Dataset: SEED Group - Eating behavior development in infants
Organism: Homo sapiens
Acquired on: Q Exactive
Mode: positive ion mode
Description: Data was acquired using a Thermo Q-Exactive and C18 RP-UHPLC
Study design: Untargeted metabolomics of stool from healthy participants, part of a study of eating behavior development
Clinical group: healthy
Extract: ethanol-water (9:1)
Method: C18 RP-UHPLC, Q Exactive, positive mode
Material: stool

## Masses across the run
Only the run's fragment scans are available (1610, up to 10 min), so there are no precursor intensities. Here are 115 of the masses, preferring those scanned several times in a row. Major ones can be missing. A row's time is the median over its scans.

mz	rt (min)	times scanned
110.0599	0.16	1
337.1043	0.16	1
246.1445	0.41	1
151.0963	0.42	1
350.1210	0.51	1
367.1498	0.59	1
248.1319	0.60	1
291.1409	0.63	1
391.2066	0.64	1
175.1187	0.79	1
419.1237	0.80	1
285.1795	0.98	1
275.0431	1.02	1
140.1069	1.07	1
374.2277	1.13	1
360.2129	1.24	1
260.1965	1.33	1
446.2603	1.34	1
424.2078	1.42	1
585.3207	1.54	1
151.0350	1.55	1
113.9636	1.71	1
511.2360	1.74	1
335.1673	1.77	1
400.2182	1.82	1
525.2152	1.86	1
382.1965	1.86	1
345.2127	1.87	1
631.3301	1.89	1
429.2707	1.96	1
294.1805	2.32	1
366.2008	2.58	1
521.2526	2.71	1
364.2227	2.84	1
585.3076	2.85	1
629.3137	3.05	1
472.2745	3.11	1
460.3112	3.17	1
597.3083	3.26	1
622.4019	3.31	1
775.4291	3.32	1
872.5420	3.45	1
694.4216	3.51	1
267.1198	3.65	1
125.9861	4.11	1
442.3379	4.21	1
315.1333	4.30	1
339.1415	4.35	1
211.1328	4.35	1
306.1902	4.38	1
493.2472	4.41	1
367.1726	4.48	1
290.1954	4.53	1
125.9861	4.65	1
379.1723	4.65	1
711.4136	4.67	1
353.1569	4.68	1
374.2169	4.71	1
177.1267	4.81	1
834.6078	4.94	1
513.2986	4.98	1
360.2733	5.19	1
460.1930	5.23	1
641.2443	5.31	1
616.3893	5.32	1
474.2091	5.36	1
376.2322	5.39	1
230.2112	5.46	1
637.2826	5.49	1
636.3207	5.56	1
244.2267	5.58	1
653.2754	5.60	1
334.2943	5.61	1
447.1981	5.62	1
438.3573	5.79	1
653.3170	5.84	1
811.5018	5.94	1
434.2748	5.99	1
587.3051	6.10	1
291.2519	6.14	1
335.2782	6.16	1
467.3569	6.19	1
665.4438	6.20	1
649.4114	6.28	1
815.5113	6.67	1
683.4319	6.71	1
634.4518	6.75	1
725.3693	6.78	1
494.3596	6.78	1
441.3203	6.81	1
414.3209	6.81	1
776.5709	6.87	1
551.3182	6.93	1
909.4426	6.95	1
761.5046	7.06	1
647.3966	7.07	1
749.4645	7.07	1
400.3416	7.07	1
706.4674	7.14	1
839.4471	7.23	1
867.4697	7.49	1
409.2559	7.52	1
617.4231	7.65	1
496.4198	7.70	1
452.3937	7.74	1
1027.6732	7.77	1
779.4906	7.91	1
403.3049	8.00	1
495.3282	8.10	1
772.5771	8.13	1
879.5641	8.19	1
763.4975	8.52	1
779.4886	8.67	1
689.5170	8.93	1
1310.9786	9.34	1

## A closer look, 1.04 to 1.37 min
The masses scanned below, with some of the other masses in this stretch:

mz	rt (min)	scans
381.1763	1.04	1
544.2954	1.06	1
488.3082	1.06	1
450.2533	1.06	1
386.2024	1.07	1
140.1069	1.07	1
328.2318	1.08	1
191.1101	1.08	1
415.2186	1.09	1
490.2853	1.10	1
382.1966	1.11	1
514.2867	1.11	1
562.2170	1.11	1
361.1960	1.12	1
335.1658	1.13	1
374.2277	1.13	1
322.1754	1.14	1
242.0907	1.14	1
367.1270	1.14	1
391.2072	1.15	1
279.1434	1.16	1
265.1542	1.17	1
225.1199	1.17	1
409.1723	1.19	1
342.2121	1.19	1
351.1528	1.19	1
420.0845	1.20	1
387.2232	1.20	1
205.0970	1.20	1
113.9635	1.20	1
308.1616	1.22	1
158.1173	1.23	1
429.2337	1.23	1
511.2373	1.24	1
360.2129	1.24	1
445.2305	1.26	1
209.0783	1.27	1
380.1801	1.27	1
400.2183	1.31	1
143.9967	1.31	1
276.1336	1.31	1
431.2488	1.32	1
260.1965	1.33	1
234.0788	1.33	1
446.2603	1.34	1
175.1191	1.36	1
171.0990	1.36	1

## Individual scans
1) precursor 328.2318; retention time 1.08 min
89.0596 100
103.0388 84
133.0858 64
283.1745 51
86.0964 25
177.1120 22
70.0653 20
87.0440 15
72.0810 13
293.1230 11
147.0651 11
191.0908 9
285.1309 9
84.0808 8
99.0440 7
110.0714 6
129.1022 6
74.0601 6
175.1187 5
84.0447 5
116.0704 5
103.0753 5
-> Ion formula probably C14H34NO7+. Class: Organooxygen compounds.
Annotated peaks: 87.0440: C4H7O2+; 89.0596: C4H9O2+; 99.0440: C5H7O2+; 103.0388: C4H7O3+; 103.0753: C5H11O2+; 147.0651: C6H11O4+; 177.1120: C8H17O4+; 283.1745: C12H27O7+

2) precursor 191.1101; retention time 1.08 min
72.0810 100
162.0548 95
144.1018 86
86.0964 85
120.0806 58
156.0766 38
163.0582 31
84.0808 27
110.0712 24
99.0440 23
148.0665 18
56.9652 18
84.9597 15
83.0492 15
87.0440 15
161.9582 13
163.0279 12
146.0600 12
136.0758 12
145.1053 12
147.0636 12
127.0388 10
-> Ion formula probably C8H16NO4+. What was isolated is the M+1 isotope of that ion.

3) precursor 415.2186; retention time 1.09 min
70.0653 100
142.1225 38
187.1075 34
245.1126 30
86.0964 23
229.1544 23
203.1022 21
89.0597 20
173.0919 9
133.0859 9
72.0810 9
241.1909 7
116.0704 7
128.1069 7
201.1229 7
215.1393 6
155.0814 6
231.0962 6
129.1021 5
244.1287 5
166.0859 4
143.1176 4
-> C18H31N4O7+; most likely C18H30N4O7 as [M+H]+. No structure assigned.
Annotated peaks: 70.0653: C4H8N+; 72.0810: C4H10N+; 86.0964: C5H12N+; 89.0597: C4H9O2+; 116.0704: C5H10NO2+; 128.1069: C7H14NO+; 129.1021: C6H13N2O+; 142.1225: C8H16NO+; 143.1176: C7H15N2O+; 155.0814: C7H11N2O2+; 166.0859: C9H12NO2+; 173.0919: C7H13N2O3+; 187.1075: C8H15N2O3+; 201.1229: C9H17N2O3+; 203.1022: C8H15N2O4+; 215.1393: C10H19N2O3+; 229.1544: C11H21N2O3+; 241.1909: C13H25N2O2+; 244.1287: C10H18N3O4+; 245.1126: C10H17N2O5+

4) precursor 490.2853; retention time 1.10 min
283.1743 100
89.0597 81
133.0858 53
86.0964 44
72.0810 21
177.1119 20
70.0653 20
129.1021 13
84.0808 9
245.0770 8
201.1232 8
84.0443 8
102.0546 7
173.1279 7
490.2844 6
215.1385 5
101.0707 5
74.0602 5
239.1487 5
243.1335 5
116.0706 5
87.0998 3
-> Low-mass fragments fit 129.1021 C6H13N2O+, 102.0546 C4H8NO2+, 101.0707 C4H9N2O+, 89.0597 C4H9O2+, 86.0964 C5H12N+, 84.0808 C5H10N+, 84.0443 C4H6NO+, 74.0602 C3H8NO+, 72.0810 C4H10N+, 70.0653 C4H8N+. Commonly read as 89.0597 (polyethylene glycol unit), 86.0964 (leucine or isoleucine immonium), 70.0653 (proline immonium), though other structures fit. Formula: undetermined. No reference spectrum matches.

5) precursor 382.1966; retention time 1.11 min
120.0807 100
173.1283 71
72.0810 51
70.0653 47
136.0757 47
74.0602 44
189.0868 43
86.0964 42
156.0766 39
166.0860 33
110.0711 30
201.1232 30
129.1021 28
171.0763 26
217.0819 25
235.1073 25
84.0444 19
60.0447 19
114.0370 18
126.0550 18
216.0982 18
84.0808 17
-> Ranked ion formulas (unconfirmed): C18H28N3O6+ 0.60. The first would be C18H27N3O6 as [M+H]+. Assuming C18H28N3O6+: fragment formulas: 235.1073 C12H15N2O3+, 217.0819 C8H13N2O5+, 216.0982 C8H14N3O4+, 201.1232 C9H17N2O3+, 189.0868 C7H13N2O4+, 173.1283 C8H17N2O2+, 171.0763 C7H11N2O3+, 166.0860 C9H12NO2+, 156.0766 C6H10N3O2+, 136.0757 C8H10NO+, 129.1021 C6H13N2O+, 126.0550 C6H8NO2+, 120.0807 C8H10N+, 110.0711 C5H8N3+, 86.0964 C5H12N+, 84.0808 C5H10N+, 84.0444 C4H6NO+, 74.0602 C3H8NO+, 72.0810 C4H10N+, 70.0653 C4H8N+, 60.0447 C2H6NO+. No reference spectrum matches.

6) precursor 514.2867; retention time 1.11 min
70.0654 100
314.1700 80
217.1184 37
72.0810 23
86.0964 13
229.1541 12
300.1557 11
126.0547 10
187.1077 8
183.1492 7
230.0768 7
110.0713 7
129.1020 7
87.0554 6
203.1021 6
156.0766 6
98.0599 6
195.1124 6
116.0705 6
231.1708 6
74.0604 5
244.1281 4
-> C23H40N5O8+; most likely C23H39N5O8 as [M+H]+. No structure assigned. Class: Polypeptides.
Annotated peaks: 70.0654: C4H8N+; 72.0810: C4H10N+; 74.0604: C3H8NO+; 86.0964: C5H12N+; 87.0554: C3H7N2O+; 98.0599: C5H8NO+; 110.0713: C5H8N3+; 116.0705: C5H10NO2+; 126.0547: C6H8NO2+; 129.1020: C6H13N2O+; 156.0766: C6H10N3O2+; 183.1492: C10H19N2O+; 187.1077: C8H15N2O3+; 195.1124: C10H15N2O2+; 203.1021: C8H15N2O4+; 217.1184: C9H17N2O4+; 229.1541: C11H21N2O3+; 230.0768: C8H12N3O5+; 231.1708: C11H23N2O3+; 244.1281: C10H18N3O4+; 300.1557: C13H22N3O5+; 314.1700: C14H24N3O5+

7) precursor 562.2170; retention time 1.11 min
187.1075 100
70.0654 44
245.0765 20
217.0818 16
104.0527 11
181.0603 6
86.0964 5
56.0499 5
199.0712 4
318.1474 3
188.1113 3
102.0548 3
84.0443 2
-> C22H36N5O10S+; most likely C22H35N5O10S as [M+H]+. No structure assigned. Class: Polypeptides.
Annotated peaks: 56.0499: C3H6N+; 70.0654: C4H8N+; 86.0964: C5H12N+; 104.0527: C4H10NS+; 181.0603: C8H9N2O3+; 187.1075: C8H15N2O3+; 217.0818: C8H13N2O5+; 245.0765: C9H13N2O6+
Ranked candidates for C22H35N5O10S [M+H]+: CSCCC(NC(=O)C(CCC(=O)O)NC(=O)C(N)CC(=O)O)C(=O)N1CCCC1C(=O)NC(C)C(=O)O (in silico), p=0.16; not listed, p=0.84

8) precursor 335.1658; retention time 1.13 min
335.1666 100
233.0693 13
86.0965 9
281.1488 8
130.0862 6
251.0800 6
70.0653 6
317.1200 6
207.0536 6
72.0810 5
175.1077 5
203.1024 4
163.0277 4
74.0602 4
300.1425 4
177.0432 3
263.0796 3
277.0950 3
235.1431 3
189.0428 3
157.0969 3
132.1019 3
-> Low-mass fragments fit 132.1019 C6H14NO2+, 130.0862 C6H12NO2+, 86.0965 C5H12N+, 74.0602 C3H8NO+, 72.0810 C4H10N+, 70.0653 C4H8N+. Commonly read as 86.0965 (leucine or isoleucine immonium), 70.0653 (proline immonium), though other structures fit. Formula: undetermined. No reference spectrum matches.

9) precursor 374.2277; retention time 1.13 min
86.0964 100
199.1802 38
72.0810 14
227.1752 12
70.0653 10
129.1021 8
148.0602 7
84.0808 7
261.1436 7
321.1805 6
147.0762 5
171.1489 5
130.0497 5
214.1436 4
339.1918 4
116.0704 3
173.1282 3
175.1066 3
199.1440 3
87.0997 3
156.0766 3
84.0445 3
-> Tentatively Ile-Ile-Glu, CCC(C)C(N)C(=O)NC(C(=O)NC(CCC(=O)O)C(=O)O)C(C)CC or a related isomer (C17H31N3O6, [M+H]+).
Annotated peaks: 70.0653: C4H8N+; 72.0810: C4H10N+; 84.0808: C5H10N+; 86.0964: C5H12N+; 129.1021: C6H13N2O+; 130.0497: C5H8NO3+; 147.0762: C5H11N2O3+; 148.0602: C5H10NO4+; 171.1489: C9H19N2O+; 199.1802: C11H23N2O+; 214.1436: C11H20NO3+; 227.1752: C12H23N2O2+; 261.1436: C11H21N2O5+; 321.1805: C17H25N2O4+
Ranked candidates for C17H31N3O6 [M+H]+: Ile-Ile-Glu, CCC(C)C(N)C(=O)NC(C(=O)NC(CCC(=O)O)C(=O)O)C(C)CC, p=0.16; Leu-Leu-Glu, CC(C)CC(N)C(=O)NC(CC(C)C)C(=O)NC(CCC(=O)O)C(=O)O, p=0.10; Ile-Leu-Glu, CCC(C)C(N)C(=O)NC(CC(C)C)C(=O)NC(CCC(=O)O)C(=O)O, p=0.07; Leu-Ile-Glu, CCC(C)C(NC(=O)C(N)CC(C)C)C(=O)NC(CCC(=O)O)C(=O)O, p=0.05; not listed, p=0.62

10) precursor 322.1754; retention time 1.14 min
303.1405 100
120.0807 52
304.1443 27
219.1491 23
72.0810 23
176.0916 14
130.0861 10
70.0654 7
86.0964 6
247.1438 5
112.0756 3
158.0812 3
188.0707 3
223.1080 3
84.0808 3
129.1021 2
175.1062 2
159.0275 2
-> C16H24N3O4+; most likely C16H23N3O4 as [M+H]+. No structure assigned.

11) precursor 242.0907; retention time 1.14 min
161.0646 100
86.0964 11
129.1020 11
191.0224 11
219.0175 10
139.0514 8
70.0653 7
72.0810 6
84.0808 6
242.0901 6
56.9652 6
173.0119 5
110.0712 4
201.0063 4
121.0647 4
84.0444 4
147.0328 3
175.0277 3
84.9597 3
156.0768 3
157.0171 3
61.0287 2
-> Low-mass fragments fit 129.1020 C6H13N2O+, 86.0964 C5H12N+, 84.0808 C5H10N+, 72.0810 C4H10N+, 70.0653 C4H8N+. Formula: undetermined. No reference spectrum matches.

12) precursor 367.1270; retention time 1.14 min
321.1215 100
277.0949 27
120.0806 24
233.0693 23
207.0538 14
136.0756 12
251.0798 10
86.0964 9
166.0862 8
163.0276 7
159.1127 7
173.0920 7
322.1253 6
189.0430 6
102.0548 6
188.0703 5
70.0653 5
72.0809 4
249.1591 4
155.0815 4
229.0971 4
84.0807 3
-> Mass differences fit CH2O2 to 321.1215. Low-mass fragments fit 173.0920 C7H13N2O3+, 159.1127 C7H15N2O2+, 136.0756 C8H10NO+, 120.0806 C8H10N+, 102.0548 C4H8NO2+, 86.0964 C5H12N+. Commonly read as 120.0806 (phenylalanine immonium), though other structures fit. Formula: undetermined. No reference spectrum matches.

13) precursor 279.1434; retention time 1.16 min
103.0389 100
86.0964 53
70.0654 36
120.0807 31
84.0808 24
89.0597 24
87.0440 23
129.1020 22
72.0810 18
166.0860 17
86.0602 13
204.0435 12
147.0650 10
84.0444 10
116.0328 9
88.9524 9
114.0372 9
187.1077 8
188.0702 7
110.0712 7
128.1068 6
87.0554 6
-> Low-mass fragments fit 147.0650 C6H11O4+, 129.1020 C6H13N2O+, 128.1068 C7H14NO+, 120.0807 C8H10N+, 110.0712 C5H8N3+, 103.0389 C4H7O3+, 89.0597 C4H9O2+, 87.0554 C3H7N2O+, 87.0440 C4H7O2+, 86.0964 C5H12N+, 86.0602 C4H8NO+, 84.0808 C5H10N+, 84.0444 C4H6NO+, 72.0810 C4H10N+, 70.0654 C4H8N+. Commonly read as 120.0807 (phenylalanine immonium), 89.0597 (polyethylene glycol unit), 86.0964 (leucine or isoleucine immonium), though other structures fit. Formula: undetermined. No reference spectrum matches.

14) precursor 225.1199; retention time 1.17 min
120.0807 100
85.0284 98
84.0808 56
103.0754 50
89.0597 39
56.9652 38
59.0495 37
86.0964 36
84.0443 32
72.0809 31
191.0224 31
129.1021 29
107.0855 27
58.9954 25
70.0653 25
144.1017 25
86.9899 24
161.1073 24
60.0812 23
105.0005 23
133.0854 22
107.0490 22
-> Ion formula probably C9H18N2NaO3+. This ion alone may not settle the call.
Annotated peaks: 59.0495: C3H7O+; 60.0812: C3H10N+; 70.0653: C4H8N+; 72.0809: C4H10N+; 84.0443: C4H6NO+; 84.0808: C5H10N+; 85.0284: C4H5O2+; 86.0964: C5H12N+; 89.0597: C4H9O2+; 103.0754: C5H11O2+; 107.0490: C7H7O+; 107.0855: C8H11+; 120.0807: C8H10N+; 129.1021: C6H13N2O+; 144.1017: C7H14NO2+

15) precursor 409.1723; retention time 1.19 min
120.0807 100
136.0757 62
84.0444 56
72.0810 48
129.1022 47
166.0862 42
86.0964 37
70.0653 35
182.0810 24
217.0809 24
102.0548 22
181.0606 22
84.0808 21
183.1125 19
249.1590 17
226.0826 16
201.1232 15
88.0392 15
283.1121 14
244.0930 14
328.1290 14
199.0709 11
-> C18H25N4O7+; most likely C18H24N4O7 as [M+H]+. No structure assigned.
Annotated peaks: 70.0653: C4H8N+; 72.0810: C4H10N+; 84.0444: C4H6NO+; 84.0808: C5H10N+; 86.0964: C5H12N+; 88.0392: C3H6NO2+; 102.0548: C4H8NO2+; 120.0807: C8H10N+; 129.1022: C6H13N2O+; 136.0757: C8H10NO+; 166.0862: C9H12NO2+; 181.0606: C8H9N2O3+; 182.0810: C9H12NO3+; 183.1125: C9H15N2O2+; 199.0709: C8H11N2O4+; 201.1232: C9H17N2O3+; 217.0809: C8H13N2O5+; 226.0826: C9H12N3O4+; 244.0930: C9H14N3O5+; 249.1590: C14H21N2O2+; 328.1290: C17H18N3O4+

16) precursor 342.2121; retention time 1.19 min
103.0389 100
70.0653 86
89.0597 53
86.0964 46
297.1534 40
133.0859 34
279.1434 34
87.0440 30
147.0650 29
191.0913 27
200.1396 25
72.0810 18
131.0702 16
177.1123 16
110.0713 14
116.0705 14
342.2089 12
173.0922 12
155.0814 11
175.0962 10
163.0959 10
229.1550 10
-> Ion formula probably C14H32NO8+.
Annotated peaks: 87.0440: C4H7O2+; 89.0597: C4H9O2+; 103.0389: C4H7O3+; 131.0702: C6H11O3+; 147.0650: C6H11O4+; 163.0959: C7H15O4+; 175.0962: C8H15O4+; 177.1123: C8H17O4+; 279.1434: C12H23O7+; 297.1534: C12H25O8+; 342.2089: C14H32NO8+ precursor

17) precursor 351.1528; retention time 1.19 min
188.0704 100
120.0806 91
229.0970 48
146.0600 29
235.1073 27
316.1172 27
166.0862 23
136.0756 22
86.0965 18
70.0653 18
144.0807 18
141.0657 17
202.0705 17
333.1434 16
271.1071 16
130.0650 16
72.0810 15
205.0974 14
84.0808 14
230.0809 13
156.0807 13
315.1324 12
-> Likely metal adduct ion.

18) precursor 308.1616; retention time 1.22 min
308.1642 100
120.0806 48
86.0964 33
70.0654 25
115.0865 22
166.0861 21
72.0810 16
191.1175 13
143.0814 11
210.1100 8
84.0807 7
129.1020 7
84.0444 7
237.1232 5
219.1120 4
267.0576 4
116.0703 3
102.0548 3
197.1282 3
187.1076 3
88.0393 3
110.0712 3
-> C15H22N3O4+; most likely C15H21N3O4 as [M+H]+. No structure assigned.
Annotated peaks: 70.0654: C4H8N+; 72.0810: C4H10N+; 84.0444: C4H6NO+; 84.0807: C5H10N+; 86.0964: C5H12N+; 88.0393: C3H6NO2+; 102.0548: C4H8NO2+; 110.0712: C5H8N3+; 115.0865: C5H11N2O+; 116.0703: C5H10NO2+; 120.0806: C8H10N+; 129.1020: C6H13N2O+; 143.0814: C6H11N2O2+; 166.0861: C9H12NO2+; 187.1076: C8H15N2O3+; 191.1175: C11H15N2O+; 197.1282: C10H17N2O2+; 219.1120: C12H15N2O2+; 237.1232: C12H17N2O3+

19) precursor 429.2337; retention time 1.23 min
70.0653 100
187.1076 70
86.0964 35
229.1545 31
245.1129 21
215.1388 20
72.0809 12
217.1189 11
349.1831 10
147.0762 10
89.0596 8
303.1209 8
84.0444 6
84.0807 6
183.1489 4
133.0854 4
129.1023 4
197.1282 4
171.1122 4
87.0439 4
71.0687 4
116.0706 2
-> C19H33N4O7+; most likely C19H32N4O7 as [M+H]+. No structure assigned.
Annotated peaks: 70.0653: C4H8N+; 72.0809: C4H10N+; 84.0444: C4H6NO+; 84.0807: C5H10N+; 86.0964: C5H12N+; 87.0439: C4H7O2+; 89.0596: C4H9O2+; 129.1023: C6H13N2O+; 147.0762: C5H11N2O3+; 171.1122: C8H15N2O2+; 183.1489: C10H19N2O+; 187.1076: C8H15N2O3+; 197.1282: C10H17N2O2+; 215.1388: C10H19N2O3+; 217.1189: C9H17N2O4+; 229.1545: C11H21N2O3+; 245.1129: C10H17N2O5+

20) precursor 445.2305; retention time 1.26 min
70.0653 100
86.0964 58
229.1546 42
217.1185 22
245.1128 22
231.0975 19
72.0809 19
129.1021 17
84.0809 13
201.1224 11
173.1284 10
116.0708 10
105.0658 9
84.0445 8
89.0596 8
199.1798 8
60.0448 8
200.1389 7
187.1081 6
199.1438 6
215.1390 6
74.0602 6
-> C19H33N4O8+; most likely C19H32N4O8 as [M+H]+. No structure assigned.
Annotated peaks: 60.0448: C2H6NO+; 70.0653: C4H8N+; 72.0809: C4H10N+; 74.0602: C3H8NO+; 84.0445: C4H6NO+; 84.0809: C5H10N+; 86.0964: C5H12N+; 89.0596: C4H9O2+; 105.0658: C3H9N2O2+; 116.0708: C5H10NO2+; 129.1021: C6H13N2O+; 173.1284: C8H17N2O2+; 187.1081: C8H15N2O3+; 199.1438: C10H19N2O2+; 199.1798: C11H23N2O+; 200.1389: C9H18N3O2+; 201.1224: C9H17N2O3+; 215.1390: C10H19N2O3+; 217.1185: C9H17N2O4+; 229.1546: C11H21N2O3+; 231.0975: C9H15N2O5+; 245.1128: C10H17N2O5+

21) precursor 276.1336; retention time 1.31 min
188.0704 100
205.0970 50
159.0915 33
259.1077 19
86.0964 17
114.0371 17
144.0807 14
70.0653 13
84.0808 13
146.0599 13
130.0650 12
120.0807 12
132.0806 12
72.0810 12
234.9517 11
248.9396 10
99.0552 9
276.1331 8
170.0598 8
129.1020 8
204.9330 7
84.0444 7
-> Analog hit: Leu-Trp | CC(C)CC(N)C(=O)NC(Cc1c[nH]c2ccccc12)C(=O)O | [M+H]+ | delta -42.0470 | -C3H6. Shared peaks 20, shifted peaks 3. Ion C14H18N3O3+, neutral C14H17N3O3. Treat the relationship as a lead only.
Annotated peaks: 70.0653: C4H8N+; 72.0810: C4H10N+; 84.0444: C4H6NO+; 84.0808: C5H10N+; 86.0964: C5H12N+; 99.0552: C4H7N2O+; 120.0807: C8H10N+; 130.0650: C9H8N+; 132.0806: C9H10N+; 144.0807: C10H10N+; 146.0599: C9H8NO+; 159.0915: C10H11N2+; 170.0598: C11H8NO+; 188.0704: C11H10NO2+; 205.0970: C11H13N2O2+; 259.1077: C14H15N2O3+; 276.1331: C14H18N3O3+ precursor

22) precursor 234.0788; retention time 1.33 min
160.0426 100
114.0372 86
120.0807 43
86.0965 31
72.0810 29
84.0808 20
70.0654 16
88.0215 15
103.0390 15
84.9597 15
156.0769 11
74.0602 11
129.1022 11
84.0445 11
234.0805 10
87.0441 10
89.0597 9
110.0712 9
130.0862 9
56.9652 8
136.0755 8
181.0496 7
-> Ion formula probably C9H16NO4S+. Class: Carboxylic acids and derivatives.
Annotated peaks: 70.0654: C4H8N+; 72.0810: C4H10N+; 74.0602: C3H8NO+; 84.0445: C4H6NO+; 84.0808: C5H10N+; 86.0965: C5H12N+; 87.0441: C4H7O2+; 88.0215: C3H6NS+; 89.0597: C4H9O2+; 103.0390: C4H7O3+; 114.0372: C5H8NS+; 120.0807: C8H10N+; 130.0862: C6H12NO2+; 136.0755: C8H10NO+; 160.0426: C6H10NO2S+; 234.0805: C9H16NO4S+ precursor

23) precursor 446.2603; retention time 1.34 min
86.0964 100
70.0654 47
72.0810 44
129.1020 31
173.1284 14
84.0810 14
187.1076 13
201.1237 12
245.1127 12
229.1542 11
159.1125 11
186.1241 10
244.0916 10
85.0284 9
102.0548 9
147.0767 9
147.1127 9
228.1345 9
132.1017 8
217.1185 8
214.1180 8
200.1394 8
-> Low-mass fragments fit 173.1284 C8H17N2O2+, 159.1125 C7H15N2O2+, 147.1127 C6H15N2O2+, 147.0767 C5H11N2O3+, 132.1017 C6H14NO2+, 129.1020 C6H13N2O+, 102.0548 C4H8NO2+, 86.0964 C5H12N+, 85.0284 C4H5O2+, 84.0810 C5H10N+, 72.0810 C4H10N+, 70.0654 C4H8N+. Commonly read as 86.0964 (leucine or isoleucine immonium), 70.0654 (proline immonium), though other structures fit. Ranked ion formulas (unconfirmed): C19H36N5O7+ 0.32. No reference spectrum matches.

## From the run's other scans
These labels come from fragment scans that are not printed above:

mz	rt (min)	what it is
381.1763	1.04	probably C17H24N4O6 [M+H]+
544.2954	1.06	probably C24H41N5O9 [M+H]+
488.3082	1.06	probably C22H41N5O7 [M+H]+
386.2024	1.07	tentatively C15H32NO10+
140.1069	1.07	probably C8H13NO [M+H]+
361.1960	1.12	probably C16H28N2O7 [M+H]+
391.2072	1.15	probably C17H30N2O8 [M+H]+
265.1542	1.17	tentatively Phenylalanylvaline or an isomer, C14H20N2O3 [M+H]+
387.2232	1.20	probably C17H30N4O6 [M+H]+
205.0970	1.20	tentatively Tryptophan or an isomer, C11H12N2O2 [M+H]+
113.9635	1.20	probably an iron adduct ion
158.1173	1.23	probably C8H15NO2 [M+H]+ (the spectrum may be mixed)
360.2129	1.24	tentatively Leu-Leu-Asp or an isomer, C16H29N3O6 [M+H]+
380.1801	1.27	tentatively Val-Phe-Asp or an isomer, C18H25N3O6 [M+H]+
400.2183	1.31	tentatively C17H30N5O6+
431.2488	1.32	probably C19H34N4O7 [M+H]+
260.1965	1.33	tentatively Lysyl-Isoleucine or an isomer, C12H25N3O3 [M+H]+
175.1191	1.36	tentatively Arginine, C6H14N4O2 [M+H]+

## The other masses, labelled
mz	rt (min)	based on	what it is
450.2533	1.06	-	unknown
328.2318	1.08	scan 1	tentatively C14H34NO7+
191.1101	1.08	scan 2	perhaps an isotope peak of C8H16NO4+
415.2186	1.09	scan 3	probably C18H30N4O7 [M+H]+
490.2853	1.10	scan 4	unknown
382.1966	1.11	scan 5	unknown
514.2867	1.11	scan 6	probably C23H39N5O8 [M+H]+
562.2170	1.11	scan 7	probably C22H35N5O10S [M+H]+
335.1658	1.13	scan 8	unknown
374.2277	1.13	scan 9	tentatively Ile-Ile-Glu or an isomer, C17H31N3O6 [M+H]+
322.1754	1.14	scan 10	probably C16H23N3O4 [M+H]+
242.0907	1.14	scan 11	unknown
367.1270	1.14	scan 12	unknown
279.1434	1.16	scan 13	unknown
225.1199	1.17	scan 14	tentatively C9H18N2NaO3+
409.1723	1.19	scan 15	probably C18H24N4O7 [M+H]+
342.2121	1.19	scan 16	tentatively C14H32NO8+
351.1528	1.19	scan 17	probably a metal adduct ion
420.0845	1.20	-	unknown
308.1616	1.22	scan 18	probably C15H21N3O4 [M+H]+
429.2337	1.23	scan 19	probably C19H32N4O7 [M+H]+
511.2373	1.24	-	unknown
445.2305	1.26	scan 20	probably C19H32N4O8 [M+H]+
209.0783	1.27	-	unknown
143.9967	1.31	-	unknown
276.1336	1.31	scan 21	probably C14H17N3O3 [M+H]+
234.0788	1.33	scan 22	tentatively C9H16NO4S+
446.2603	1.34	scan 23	unknown
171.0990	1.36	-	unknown